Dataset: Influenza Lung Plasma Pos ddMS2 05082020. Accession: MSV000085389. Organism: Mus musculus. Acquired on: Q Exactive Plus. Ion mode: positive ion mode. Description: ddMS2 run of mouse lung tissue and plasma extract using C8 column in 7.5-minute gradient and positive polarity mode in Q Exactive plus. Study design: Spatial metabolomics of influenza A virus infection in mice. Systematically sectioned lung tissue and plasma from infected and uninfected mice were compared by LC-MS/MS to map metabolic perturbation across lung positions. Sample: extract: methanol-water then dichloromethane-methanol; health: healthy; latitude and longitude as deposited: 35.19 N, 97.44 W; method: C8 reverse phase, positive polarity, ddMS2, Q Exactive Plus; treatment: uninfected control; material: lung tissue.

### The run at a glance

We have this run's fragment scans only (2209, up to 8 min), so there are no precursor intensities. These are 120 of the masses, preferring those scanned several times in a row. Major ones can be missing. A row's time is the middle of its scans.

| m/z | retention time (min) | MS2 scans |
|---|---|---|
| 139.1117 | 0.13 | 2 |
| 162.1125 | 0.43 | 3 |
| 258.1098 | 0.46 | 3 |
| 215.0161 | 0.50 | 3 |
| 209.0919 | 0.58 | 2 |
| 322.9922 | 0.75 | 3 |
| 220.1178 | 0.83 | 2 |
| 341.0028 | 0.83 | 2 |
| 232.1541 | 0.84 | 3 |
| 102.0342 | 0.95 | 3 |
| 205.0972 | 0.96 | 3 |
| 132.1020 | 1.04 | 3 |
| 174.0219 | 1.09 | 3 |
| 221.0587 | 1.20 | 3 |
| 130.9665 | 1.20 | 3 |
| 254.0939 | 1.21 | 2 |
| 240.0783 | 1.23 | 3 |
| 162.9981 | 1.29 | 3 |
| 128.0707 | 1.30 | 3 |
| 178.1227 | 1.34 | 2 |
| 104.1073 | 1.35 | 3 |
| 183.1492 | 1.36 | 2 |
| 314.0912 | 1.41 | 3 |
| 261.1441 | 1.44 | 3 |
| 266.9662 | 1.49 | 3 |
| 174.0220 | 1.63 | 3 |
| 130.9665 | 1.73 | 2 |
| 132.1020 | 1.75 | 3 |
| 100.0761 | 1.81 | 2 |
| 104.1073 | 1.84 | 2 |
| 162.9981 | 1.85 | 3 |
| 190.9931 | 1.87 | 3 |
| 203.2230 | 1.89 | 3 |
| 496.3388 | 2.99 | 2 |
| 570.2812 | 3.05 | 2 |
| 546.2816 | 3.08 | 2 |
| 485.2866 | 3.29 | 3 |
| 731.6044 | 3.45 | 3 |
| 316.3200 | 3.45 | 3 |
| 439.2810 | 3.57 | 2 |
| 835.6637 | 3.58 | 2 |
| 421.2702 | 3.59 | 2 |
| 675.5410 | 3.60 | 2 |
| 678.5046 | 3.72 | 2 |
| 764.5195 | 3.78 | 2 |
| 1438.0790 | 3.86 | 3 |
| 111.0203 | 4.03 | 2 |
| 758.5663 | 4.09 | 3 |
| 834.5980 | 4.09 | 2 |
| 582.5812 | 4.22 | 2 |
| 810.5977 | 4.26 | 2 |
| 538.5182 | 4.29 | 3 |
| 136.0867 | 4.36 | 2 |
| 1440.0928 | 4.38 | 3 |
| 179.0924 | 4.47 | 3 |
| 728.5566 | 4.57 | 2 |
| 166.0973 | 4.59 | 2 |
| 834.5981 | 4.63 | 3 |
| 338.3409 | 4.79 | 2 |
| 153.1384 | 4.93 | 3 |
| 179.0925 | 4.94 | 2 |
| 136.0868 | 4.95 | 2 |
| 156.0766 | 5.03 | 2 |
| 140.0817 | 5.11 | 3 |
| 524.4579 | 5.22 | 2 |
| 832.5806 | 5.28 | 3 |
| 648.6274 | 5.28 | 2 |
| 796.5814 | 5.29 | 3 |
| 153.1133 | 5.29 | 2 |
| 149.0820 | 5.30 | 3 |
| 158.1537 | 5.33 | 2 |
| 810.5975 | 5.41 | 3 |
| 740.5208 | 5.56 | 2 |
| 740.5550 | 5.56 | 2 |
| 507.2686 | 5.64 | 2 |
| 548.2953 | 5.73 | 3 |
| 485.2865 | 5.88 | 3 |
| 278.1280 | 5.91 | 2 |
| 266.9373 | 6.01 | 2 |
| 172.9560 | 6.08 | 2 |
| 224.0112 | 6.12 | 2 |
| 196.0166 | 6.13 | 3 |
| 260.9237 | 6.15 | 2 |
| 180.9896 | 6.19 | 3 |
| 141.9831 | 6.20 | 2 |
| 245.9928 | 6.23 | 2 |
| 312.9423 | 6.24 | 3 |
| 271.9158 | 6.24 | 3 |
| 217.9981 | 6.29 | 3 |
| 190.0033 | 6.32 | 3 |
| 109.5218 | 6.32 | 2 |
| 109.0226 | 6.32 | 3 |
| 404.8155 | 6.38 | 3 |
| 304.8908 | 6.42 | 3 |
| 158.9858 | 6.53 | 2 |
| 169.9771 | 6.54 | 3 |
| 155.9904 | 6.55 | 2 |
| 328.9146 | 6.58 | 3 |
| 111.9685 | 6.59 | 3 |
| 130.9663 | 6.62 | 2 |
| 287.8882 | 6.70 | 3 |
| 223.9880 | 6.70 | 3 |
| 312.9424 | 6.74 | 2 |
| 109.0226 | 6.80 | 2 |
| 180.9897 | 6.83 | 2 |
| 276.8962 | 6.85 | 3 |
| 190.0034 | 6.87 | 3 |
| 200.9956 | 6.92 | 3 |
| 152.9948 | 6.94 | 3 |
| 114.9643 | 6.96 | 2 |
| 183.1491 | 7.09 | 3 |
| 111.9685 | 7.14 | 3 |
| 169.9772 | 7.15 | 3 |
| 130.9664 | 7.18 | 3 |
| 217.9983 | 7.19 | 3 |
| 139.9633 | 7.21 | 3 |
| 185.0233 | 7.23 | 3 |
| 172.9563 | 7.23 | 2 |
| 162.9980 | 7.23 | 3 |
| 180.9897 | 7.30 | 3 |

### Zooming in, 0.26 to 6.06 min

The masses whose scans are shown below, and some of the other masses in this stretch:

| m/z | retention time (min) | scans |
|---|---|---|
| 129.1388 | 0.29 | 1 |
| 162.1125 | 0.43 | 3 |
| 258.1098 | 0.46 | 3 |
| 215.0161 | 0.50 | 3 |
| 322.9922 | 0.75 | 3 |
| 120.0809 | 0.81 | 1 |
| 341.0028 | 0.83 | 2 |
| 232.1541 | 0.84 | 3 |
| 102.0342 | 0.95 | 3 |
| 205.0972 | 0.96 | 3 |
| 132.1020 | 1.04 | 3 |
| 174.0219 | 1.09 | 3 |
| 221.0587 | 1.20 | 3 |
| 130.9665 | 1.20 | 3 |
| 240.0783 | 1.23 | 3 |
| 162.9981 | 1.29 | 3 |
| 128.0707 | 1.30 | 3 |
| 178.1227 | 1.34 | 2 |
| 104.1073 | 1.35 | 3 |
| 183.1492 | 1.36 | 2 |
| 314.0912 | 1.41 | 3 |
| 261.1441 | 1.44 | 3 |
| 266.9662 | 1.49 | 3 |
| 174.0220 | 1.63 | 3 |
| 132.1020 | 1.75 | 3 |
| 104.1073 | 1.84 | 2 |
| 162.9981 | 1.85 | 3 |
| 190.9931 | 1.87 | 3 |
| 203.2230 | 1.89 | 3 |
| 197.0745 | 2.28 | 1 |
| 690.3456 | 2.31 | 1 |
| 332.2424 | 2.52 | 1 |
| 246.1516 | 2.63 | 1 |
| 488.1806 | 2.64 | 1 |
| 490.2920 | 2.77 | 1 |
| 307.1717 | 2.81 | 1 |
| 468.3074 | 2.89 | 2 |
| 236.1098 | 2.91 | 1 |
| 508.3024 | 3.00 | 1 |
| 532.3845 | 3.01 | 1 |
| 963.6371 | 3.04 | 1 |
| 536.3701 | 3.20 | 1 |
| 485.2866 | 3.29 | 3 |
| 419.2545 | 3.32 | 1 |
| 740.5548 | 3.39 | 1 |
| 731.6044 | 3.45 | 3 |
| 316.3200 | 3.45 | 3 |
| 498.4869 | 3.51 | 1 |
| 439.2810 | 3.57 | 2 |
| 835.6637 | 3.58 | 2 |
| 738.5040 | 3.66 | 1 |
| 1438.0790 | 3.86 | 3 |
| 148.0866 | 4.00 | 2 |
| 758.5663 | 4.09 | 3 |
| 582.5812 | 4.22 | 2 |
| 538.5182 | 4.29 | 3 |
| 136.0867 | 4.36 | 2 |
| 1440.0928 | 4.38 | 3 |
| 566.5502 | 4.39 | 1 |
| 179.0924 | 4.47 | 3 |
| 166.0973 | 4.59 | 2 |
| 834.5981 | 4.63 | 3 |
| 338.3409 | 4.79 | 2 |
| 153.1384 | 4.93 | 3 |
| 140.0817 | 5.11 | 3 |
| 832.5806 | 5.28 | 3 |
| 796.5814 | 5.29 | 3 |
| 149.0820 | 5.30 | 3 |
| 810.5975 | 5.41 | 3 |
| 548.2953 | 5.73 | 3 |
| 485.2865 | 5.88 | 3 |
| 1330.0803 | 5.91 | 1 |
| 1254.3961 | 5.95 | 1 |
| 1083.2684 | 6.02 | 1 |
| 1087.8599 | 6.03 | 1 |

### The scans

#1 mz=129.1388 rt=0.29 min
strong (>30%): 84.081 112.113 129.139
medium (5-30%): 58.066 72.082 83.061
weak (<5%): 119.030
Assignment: Composition C7H17N2+; not identified further. Likely class: Organonitrogen compounds. Possibly formed in the source.
Peaks: 58.066 C3H8N+ (C4H9N lost); 72.082 C4H10N+ (C3H7N lost); 84.081 C5H10N+ (C2H7N lost); 112.113 C7H14N+ (NH3 lost); 129.139 precursor

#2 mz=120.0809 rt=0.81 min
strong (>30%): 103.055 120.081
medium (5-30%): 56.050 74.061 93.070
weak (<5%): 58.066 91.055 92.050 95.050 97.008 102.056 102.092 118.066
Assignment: Composition C8H10N+; not identified further.
Peaks: 56.050 C3H6N+ (C5H4 lost); 91.055 C7H7+ (CH3N lost); 93.070 C7H9+ (HCN lost); 103.055 C8H7+ (NH3 lost); 120.081 precursor

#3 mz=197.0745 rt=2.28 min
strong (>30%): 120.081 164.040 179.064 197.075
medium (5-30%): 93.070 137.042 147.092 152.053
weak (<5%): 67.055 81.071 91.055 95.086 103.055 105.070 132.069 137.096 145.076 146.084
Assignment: Ion C9H13N2OS+; neutral C9H12N2OS, RDBE 5; structure open.
Peaks: 81.071 C6H9+; 91.055 C7H7+; 93.070 C7H9+; 95.086 C7H11+; 105.070 C8H9+ (CH4N2OS lost); 120.081 C8H10N+ (CH3NOS lost); 137.042 C8H9S+ (CH4N2O lost); 147.092 C9H11N2+ (H2OS lost); 152.053 C8H10NS+ (CH3NO lost); 164.040 C8H8N2S+•; 179.064 C9H11N2S+ (H2O lost); 197.075 precursor

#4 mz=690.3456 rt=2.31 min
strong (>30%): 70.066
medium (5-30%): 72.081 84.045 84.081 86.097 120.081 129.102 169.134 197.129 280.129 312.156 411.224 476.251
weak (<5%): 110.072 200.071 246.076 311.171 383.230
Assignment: C32H48N7O10+; most likely C32H47N7O10 as [M+H]+. No structure assigned. Likely class: Carboxylic acids and derivatives.
Possible structures for C32H47N7O10 [M+H]+ (probability): CC(C)C(N)C(=O)NC(CC(=O)O)C(=O)N1CCCC1C(=O)NC(C(=O)NC(CC(N)=O)C(=O)NC(Cc1ccccc1)C(=O)O)C(C)C (in silico), p=0.15; none of these, p=0.85
Peaks: 70.066 C4H8N+; 72.081 C4H10N+; 84.045 C4H6NO+; 84.081 C5H10N+; 86.097 C5H12N+; 110.072 C5H8N3+; 120.081 C8H10N+; 129.102 C6H13N2O+; 169.134 C9H17N2O+; 197.129 C10H17N2O2+

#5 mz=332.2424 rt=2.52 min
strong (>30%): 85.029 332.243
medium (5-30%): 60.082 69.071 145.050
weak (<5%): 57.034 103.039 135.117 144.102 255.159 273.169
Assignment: Level 3: CAR 10:0;O | C17H33NO5 | [M+H]+.
Peaks: 60.082 C3H10N+; 69.071 C5H9+; 85.029 C4H5O2+; 145.050 C6H9O4+; 332.243 precursor

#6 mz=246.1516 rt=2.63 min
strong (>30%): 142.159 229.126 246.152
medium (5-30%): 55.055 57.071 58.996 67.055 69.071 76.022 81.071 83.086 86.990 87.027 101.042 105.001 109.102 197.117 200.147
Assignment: Tentatively 2-octyl-1,3-thiazolidine-4-carboxylic acid, CCCCCCCCC1NC(C(=O)O)CS1 (C12H23NO2S, [M+H]+). Likely class: Carboxylic acids and derivatives.
Possible structures for C12H23NO2S [M+H]+ (probability): 2-octyl-1,3-thiazolidine-4-carboxylic acid, CCCCCCCCC1NC(C(=O)O)CS1, p=0.70; none of these, p=0.30
Peaks: 55.055 C4H7+; 57.071 C4H9+; 58.996 C2H3S+; 67.055 C5H7+; 69.071 C5H9+; 76.022 C2H6NS+; 81.071 C6H9+; 83.086 C6H11+; 86.990 C3H3OS+; 87.027 C4H7S+; 101.042 C5H9S+; 105.001 C3H5O2S+; 109.102 C8H13+; 142.159 C9H20N+; 200.147 C11H22NS+ (CH2O2 lost); 229.126 C12H21O2S+ (NH3 lost); 246.152 precursor

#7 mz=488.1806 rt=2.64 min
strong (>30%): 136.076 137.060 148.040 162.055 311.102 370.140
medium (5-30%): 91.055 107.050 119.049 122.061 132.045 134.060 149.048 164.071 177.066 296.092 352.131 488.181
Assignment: C27H26N3O6+; most likely C27H25N3O6 as [M+H]+. No structure assigned. This scan alone may not settle the call.
Peaks: 91.055 C7H7+; 107.050 C7H7O+; 119.049 C8H7O+; 122.061 C7H8NO+; 132.045 C8H6NO+; 134.060 C8H8NO+; 136.076 C8H10NO+; 137.060 C8H9O2+; 148.040 C8H6NO2+; 162.055 C9H8NO2+; 164.071 C9H10NO2+; 177.066 C9H9N2O2+; 296.092 C17H14NO4+; 352.131 C19H18N3O4+; 370.140 C19H20N3O5+; 488.181 precursor

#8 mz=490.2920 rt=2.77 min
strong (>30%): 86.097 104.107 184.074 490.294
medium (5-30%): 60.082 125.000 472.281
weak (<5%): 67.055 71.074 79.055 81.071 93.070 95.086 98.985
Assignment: lysophosphatidylcholine; LPC 16:3; C24H44NO7P; [M+H]+.
Peaks: 60.082 C3H10N+; 86.097 C5H12N+; 104.107 C5H14NO+; 125.000 C2H6O4P+; 184.074 C5H15NO4P+; 490.294 precursor

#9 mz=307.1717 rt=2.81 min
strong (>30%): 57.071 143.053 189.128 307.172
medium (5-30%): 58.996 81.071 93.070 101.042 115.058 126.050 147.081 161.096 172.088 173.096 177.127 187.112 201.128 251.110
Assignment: Formula only (level 4): ion C18H27O2S+; adduct uncertain.
Peaks: 57.071 C4H9+; 58.996 C2H3S+; 81.071 C6H9+; 93.070 C7H9+; 101.042 C5H9S+; 115.058 C6H11S+; 143.053 C7H11OS+; 147.081 C10H11O+; 161.096 C11H13O+; 172.088 C12H12O+•; 173.096 C12H13O+; 177.127 C12H17O+; 187.112 C13H15O+; 189.128 C13H17O+; 201.128 C14H17O+; 251.110 C14H19O2S+ (C4H8 lost); 307.172 precursor

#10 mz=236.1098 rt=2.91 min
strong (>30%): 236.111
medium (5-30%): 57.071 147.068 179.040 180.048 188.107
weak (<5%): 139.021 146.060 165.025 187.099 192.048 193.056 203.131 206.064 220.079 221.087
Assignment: C13H18NOS+; most likely C13H17NOS as [M+H]+. No structure assigned.
Peaks: 57.071 C4H9+; 146.060 C9H8NO+ (C4H10S lost); 147.068 C9H9NO+•; 179.040 C9H9NOS+•; 180.048 C9H10NOS+ (C4H8 lost); 188.107 C12H14NO+ (CH4S lost); 192.048 C10H10NOS+ (C3H8 lost); 193.056 C10H11NOS+•; 203.131 C13H17NO+•; 206.064 C11H12NOS+ (C2H6 lost); 220.079 C12H14NOS+ (CH4 lost); 236.111 precursor

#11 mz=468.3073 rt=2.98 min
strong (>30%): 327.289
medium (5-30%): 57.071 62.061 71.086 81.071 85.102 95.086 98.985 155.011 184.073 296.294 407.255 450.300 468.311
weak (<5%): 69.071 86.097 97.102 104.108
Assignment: Composition C22H47NO7P+; not identified further.
Peaks: 57.071 C4H9+; 62.061 C2H8NO+; 69.071 C5H9+; 71.086 C5H11+; 81.071 C6H9+; 85.102 C6H13+; 86.097 C5H12N+; 95.086 C7H11+; 97.102 C7H13+; 98.985 H4O4P+; 104.108 C5H14NO+; 155.011 C3H8O5P+; 184.073 C5H15NO4P+; 327.289 C20H39O3+; 450.300 C22H45NO6P+ (H2O lost); 468.311 precursor

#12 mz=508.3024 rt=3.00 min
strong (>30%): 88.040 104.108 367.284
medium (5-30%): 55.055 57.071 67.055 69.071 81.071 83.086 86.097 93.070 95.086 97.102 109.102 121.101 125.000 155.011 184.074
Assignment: Composition C24H47NO8P+; not identified further.
Peaks: 55.055 C4H7+; 57.071 C4H9+; 67.055 C5H7+; 69.071 C5H9+; 81.071 C6H9+; 83.086 C6H11+; 86.097 C5H12N+; 88.040 C3H6NO2+; 93.070 C7H9+; 95.086 C7H11+; 97.102 C7H13+; 104.108 C5H14NO+; 109.102 C8H13+; 121.101 C9H13+; 125.000 C2H6O4P+; 155.011 C3H8O5P+; 184.074 C5H15NO4P+; 367.284 C22H39O4+

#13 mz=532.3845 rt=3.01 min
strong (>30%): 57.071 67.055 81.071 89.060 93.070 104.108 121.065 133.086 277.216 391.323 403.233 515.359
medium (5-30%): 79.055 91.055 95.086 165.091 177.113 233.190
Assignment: Composition C28H54NO8+; not identified further. Likely class: Benzene and substituted derivatives.
Peaks: 57.071 C4H9+; 67.055 C5H7+; 79.055 C6H7+; 81.071 C6H9+; 91.055 C7H7+; 93.070 C7H9+; 95.086 C7H11+; 121.065 C8H9O+; 165.091 C10H13O2+; 233.190 C16H25O+; 277.216 C18H29O2+; 391.323 C25H43O3+; 403.233 C20H35O8+; 515.359 C28H51O8+ (NH3 lost)

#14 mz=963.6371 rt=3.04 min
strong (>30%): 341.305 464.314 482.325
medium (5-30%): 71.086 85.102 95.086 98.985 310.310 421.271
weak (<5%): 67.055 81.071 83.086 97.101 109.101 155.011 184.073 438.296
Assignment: Composition C46H97N2O14P2+; not identified further.
Peaks: 71.086 C5H11+; 81.071 C6H9+; 85.102 C6H13+; 95.086 C7H11+; 98.985 H4O4P+; 155.011 C3H8O5P+; 310.310 C20H40NO+; 341.305 C21H41O3+; 464.314 C23H47NO6P+

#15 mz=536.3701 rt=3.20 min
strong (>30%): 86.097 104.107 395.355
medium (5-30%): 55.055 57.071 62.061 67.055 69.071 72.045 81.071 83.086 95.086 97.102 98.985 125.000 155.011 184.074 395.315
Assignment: Composition C27H55NO7P+; not identified further. Likely class: Glycerophospholipids.
Peaks: 55.055 C4H7+; 57.071 C4H9+; 62.061 C2H8NO+; 67.055 C5H7+; 69.071 C5H9+; 72.045 C3H6NO+; 81.071 C6H9+; 83.086 C6H11+; 86.097 C5H12N+; 95.086 C7H11+; 97.102 C7H13+; 98.985 H4O4P+; 104.107 C5H14NO+; 125.000 C2H6O4P+; 155.011 C3H8O5P+; 184.074 C5H15NO4P+; 395.355 C25H47O3+

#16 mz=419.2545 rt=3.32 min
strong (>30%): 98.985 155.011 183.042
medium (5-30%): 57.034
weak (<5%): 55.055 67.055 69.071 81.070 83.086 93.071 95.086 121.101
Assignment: Composition C21H40O6P+; not identified further. Another ion of the same compound would help confirm this.
Peaks: 57.034 C3H5O+; 67.055 C5H7+; 69.071 C5H9+; 81.070 C6H9+; 98.985 H4O4P+; 155.011 C3H8O5P+; 183.042 C5H12O5P+

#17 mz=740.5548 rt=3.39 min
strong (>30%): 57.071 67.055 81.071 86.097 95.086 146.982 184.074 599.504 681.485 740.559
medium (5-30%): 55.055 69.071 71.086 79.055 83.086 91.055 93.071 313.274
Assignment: Composition C40H80NNaO7P+; not identified further. Likely class: Glycerophospholipids.
Peaks: 55.055 C4H7+; 57.071 C4H9+; 67.055 C5H7+; 69.071 C5H9+; 71.086 C5H11+; 79.055 C6H7+; 81.071 C6H9+; 83.086 C6H11+; 86.097 C5H12N+; 91.055 C7H7+; 93.071 C7H9+; 95.086 C7H11+; 146.982 C2H5NaO4P+; 313.274 C19H37O3+; 681.485 C37H71NaO7P+ (C3H9N lost); 740.559 precursor

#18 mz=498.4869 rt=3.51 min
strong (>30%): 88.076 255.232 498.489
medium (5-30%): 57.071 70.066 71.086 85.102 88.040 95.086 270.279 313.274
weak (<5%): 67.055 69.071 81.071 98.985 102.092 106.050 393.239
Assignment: Level 4: C31H64NO3+.
Peaks: 57.071 C4H9+; 67.055 C5H7+; 69.071 C5H9+; 70.066 C4H8N+; 71.086 C5H11+; 81.071 C6H9+; 85.102 C6H13+; 88.040 C3H6NO2+; 88.076 C4H10NO+; 95.086 C7H11+; 102.092 C5H12NO+; 106.050 C3H8NO3+; 255.232 C16H31O2+; 270.279 C17H36NO+; 313.274 C19H37O3+; 498.489 precursor

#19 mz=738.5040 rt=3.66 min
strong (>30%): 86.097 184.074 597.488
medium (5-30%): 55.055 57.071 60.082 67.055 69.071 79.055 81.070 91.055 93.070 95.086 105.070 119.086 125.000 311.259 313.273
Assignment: Composition C41H73NO8P+; not identified further. Likely class: Glycerophospholipids.
Peaks: 55.055 C4H7+; 57.071 C4H9+; 60.082 C3H10N+; 67.055 C5H7+; 69.071 C5H9+; 79.055 C6H7+; 81.070 C6H9+; 86.097 C5H12N+; 91.055 C7H7+; 93.070 C7H9+; 95.086 C7H11+; 105.070 C8H9+; 119.086 C9H11+; 125.000 C2H6O4P+; 184.074 C5H15NO4P+; 311.259 C19H35O3+

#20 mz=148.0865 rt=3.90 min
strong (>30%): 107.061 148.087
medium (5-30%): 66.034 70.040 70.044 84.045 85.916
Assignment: Composition C8H10N3+; not identified further.
Peaks: 66.034 C4H4N+ (C4H6N2 lost); 107.061 C6H7N2+ (C2H3N lost); 148.087 precursor

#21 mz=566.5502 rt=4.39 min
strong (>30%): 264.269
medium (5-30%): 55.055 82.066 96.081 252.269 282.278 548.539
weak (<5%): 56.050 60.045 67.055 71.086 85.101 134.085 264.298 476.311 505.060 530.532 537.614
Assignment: Tentative: Cer 18:1;O2/18:0 (C36H71NO3, [M+H]+). Double-bond positions are not determined. Class: ceramide.
Peaks: 60.045 C2H6NO+; 71.086 C5H11+; 252.269 C17H34N+; 264.269 C18H34N+; 530.532 C36H68NO+ (2 H2O lost)

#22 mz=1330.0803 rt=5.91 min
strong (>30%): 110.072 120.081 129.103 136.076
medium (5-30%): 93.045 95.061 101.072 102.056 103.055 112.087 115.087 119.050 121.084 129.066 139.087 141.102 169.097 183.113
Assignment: Low-mass fragments fit 129.066 C5H9N2O2+, 120.081 C8H10N+, 115.087 C5H11N2O+, 112.087 C5H10N3+, 110.072 C5H8N3+, 103.055 C8H7+, 102.056 C4H8NO2+, 101.072 C4H9N2O+, 95.061 C5H7N2+, 93.045 C5H5N2+.

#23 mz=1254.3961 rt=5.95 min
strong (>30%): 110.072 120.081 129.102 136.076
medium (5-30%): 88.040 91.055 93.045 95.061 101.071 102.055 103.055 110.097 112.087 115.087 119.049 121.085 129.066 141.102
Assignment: Low-mass fragments fit 129.066 C5H9N2O2+, 120.081 C8H10N+, 115.087 C5H11N2O+, 112.087 C5H10N3+, 110.097 C7H12N+, 110.072 C5H8N3+, 103.055 C8H7+, 102.055 C4H8NO2+, 101.071 C4H9N2O+, 95.061 C5H7N2+, 93.045 C5H5N2+, 91.055 C7H7+, 88.040 C3H6NO2+.

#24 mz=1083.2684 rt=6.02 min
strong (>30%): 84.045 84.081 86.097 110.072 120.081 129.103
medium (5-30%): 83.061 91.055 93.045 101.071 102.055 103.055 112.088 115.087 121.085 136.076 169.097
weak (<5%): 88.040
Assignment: Low-mass fragments fit 136.076 C8H10NO+, 120.081 C8H10N+, 115.087 C5H11N2O+, 110.072 C5H8N3+, 103.055 C8H7+, 102.055 C4H8NO2+, 101.071 C4H9N2O+, 93.045 C5H5N2+, 91.055 C7H7+, 86.097 C5H12N+, 84.081 C5H10N+, 84.045 C4H6NO+, 83.061 C4H7N2+.

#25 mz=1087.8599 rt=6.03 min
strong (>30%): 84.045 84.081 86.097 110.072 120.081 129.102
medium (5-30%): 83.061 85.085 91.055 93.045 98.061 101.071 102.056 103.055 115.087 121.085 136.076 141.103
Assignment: Low-mass fragments fit 120.081 C8H10N+, 115.087 C5H11N2O+, 110.072 C5H8N3+, 103.055 C8H7+, 102.056 C4H8NO2+, 101.071 C4H9N2O+, 98.061 C5H8NO+, 93.045 C5H5N2+, 91.055 C7H7+, 86.097 C5H12N+, 84.081 C5H10N+, 84.045 C4H6NO+, 83.061 C4H7N2+.

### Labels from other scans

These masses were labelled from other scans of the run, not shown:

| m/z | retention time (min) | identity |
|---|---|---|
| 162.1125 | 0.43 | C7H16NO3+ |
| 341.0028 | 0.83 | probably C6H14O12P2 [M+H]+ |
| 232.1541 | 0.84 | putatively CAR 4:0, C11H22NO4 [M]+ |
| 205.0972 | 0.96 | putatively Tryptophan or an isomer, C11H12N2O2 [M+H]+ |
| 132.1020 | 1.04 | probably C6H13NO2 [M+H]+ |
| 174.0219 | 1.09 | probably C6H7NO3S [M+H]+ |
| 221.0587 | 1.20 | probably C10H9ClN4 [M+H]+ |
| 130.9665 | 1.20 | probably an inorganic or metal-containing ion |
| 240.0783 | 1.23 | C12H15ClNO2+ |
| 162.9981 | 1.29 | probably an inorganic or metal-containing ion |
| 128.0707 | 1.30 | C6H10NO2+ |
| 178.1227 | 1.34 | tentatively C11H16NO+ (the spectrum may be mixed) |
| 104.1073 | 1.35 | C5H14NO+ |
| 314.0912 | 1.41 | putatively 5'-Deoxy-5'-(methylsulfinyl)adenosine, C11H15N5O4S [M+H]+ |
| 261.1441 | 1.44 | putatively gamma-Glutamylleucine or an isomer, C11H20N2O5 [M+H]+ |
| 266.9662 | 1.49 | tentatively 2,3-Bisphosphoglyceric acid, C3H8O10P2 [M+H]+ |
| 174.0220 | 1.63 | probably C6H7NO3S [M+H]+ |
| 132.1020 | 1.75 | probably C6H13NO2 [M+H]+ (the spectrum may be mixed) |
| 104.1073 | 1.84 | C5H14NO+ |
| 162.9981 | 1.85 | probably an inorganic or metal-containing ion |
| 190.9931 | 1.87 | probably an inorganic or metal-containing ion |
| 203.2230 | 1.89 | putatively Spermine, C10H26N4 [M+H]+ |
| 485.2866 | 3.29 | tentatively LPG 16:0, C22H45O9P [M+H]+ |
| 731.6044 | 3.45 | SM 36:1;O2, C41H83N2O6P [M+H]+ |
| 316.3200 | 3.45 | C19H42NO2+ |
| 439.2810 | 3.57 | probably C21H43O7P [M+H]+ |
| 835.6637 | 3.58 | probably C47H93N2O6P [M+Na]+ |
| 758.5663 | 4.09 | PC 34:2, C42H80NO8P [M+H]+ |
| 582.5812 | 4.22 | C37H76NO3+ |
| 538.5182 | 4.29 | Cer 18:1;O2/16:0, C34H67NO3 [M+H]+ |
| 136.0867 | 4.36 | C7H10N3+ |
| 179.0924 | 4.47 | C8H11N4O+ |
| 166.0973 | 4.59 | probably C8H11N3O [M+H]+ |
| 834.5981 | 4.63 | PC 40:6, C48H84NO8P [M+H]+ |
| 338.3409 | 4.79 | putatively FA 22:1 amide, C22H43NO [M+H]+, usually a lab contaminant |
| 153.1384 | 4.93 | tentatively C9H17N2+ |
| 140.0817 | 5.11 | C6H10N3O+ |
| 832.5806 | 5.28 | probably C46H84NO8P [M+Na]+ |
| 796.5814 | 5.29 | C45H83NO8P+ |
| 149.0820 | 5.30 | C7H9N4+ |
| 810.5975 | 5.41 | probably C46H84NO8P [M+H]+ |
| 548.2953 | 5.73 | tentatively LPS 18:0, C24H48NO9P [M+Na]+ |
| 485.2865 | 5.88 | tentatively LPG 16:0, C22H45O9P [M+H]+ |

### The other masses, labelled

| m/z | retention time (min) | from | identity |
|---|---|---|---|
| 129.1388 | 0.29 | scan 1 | C7H17N2+ |
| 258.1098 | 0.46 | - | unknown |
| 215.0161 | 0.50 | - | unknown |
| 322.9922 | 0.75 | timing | probably [M+H-H2O]+ of the molecule that gives 341.0028 (C6H14O12P2) |
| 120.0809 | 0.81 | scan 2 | C8H10N+ |
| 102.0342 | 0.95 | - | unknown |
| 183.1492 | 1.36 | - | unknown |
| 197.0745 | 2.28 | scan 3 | C9H13N2OS+ |
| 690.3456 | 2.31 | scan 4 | probably C32H47N7O10 [M+H]+ |
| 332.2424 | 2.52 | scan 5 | CAR 10:0;O, C17H33NO5 [M+H]+ |
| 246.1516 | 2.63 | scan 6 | tentatively 2-octyl-1,3-thiazolidine-4-carboxylic acid, C12H23NO2S [M+H]+ |
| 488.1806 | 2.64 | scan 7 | probably C27H25N3O6 [M+H]+ |
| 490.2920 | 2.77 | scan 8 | LPC 16:3, C24H44NO7P [M+H]+ |
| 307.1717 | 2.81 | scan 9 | C18H27O2S+ |
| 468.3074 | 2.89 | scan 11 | C22H47NO7P+ |
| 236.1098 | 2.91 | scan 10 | probably C13H17NOS [M+H]+ |
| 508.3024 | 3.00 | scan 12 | C24H47NO8P+ |
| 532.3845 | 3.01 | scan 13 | C28H54NO8+ |
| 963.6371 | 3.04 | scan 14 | C46H97N2O14P2+ |
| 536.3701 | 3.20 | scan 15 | C27H55NO7P+ |
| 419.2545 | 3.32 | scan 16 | probably C21H40O6P+ |
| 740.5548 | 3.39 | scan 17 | C40H80NNaO7P+ |
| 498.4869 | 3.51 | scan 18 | C31H64NO3+ |
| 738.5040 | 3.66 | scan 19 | C41H73NO8P+ |
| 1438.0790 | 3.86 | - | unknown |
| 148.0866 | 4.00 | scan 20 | C8H10N3+ |
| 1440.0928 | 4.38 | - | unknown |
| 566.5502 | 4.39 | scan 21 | tentatively Cer 18:1;O2/18:0 or an isomer, C36H71NO3 [M+H]+ |
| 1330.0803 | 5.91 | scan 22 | unknown |
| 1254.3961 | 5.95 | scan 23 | unknown |
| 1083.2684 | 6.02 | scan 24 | unknown |
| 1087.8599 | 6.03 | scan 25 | unknown |

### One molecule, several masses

- At 0.83 min, 2 masses probably come from one molecule, C6H14O12P2: 341.0028 [M+H]+ and 322.9922 [M+H-H2O]+.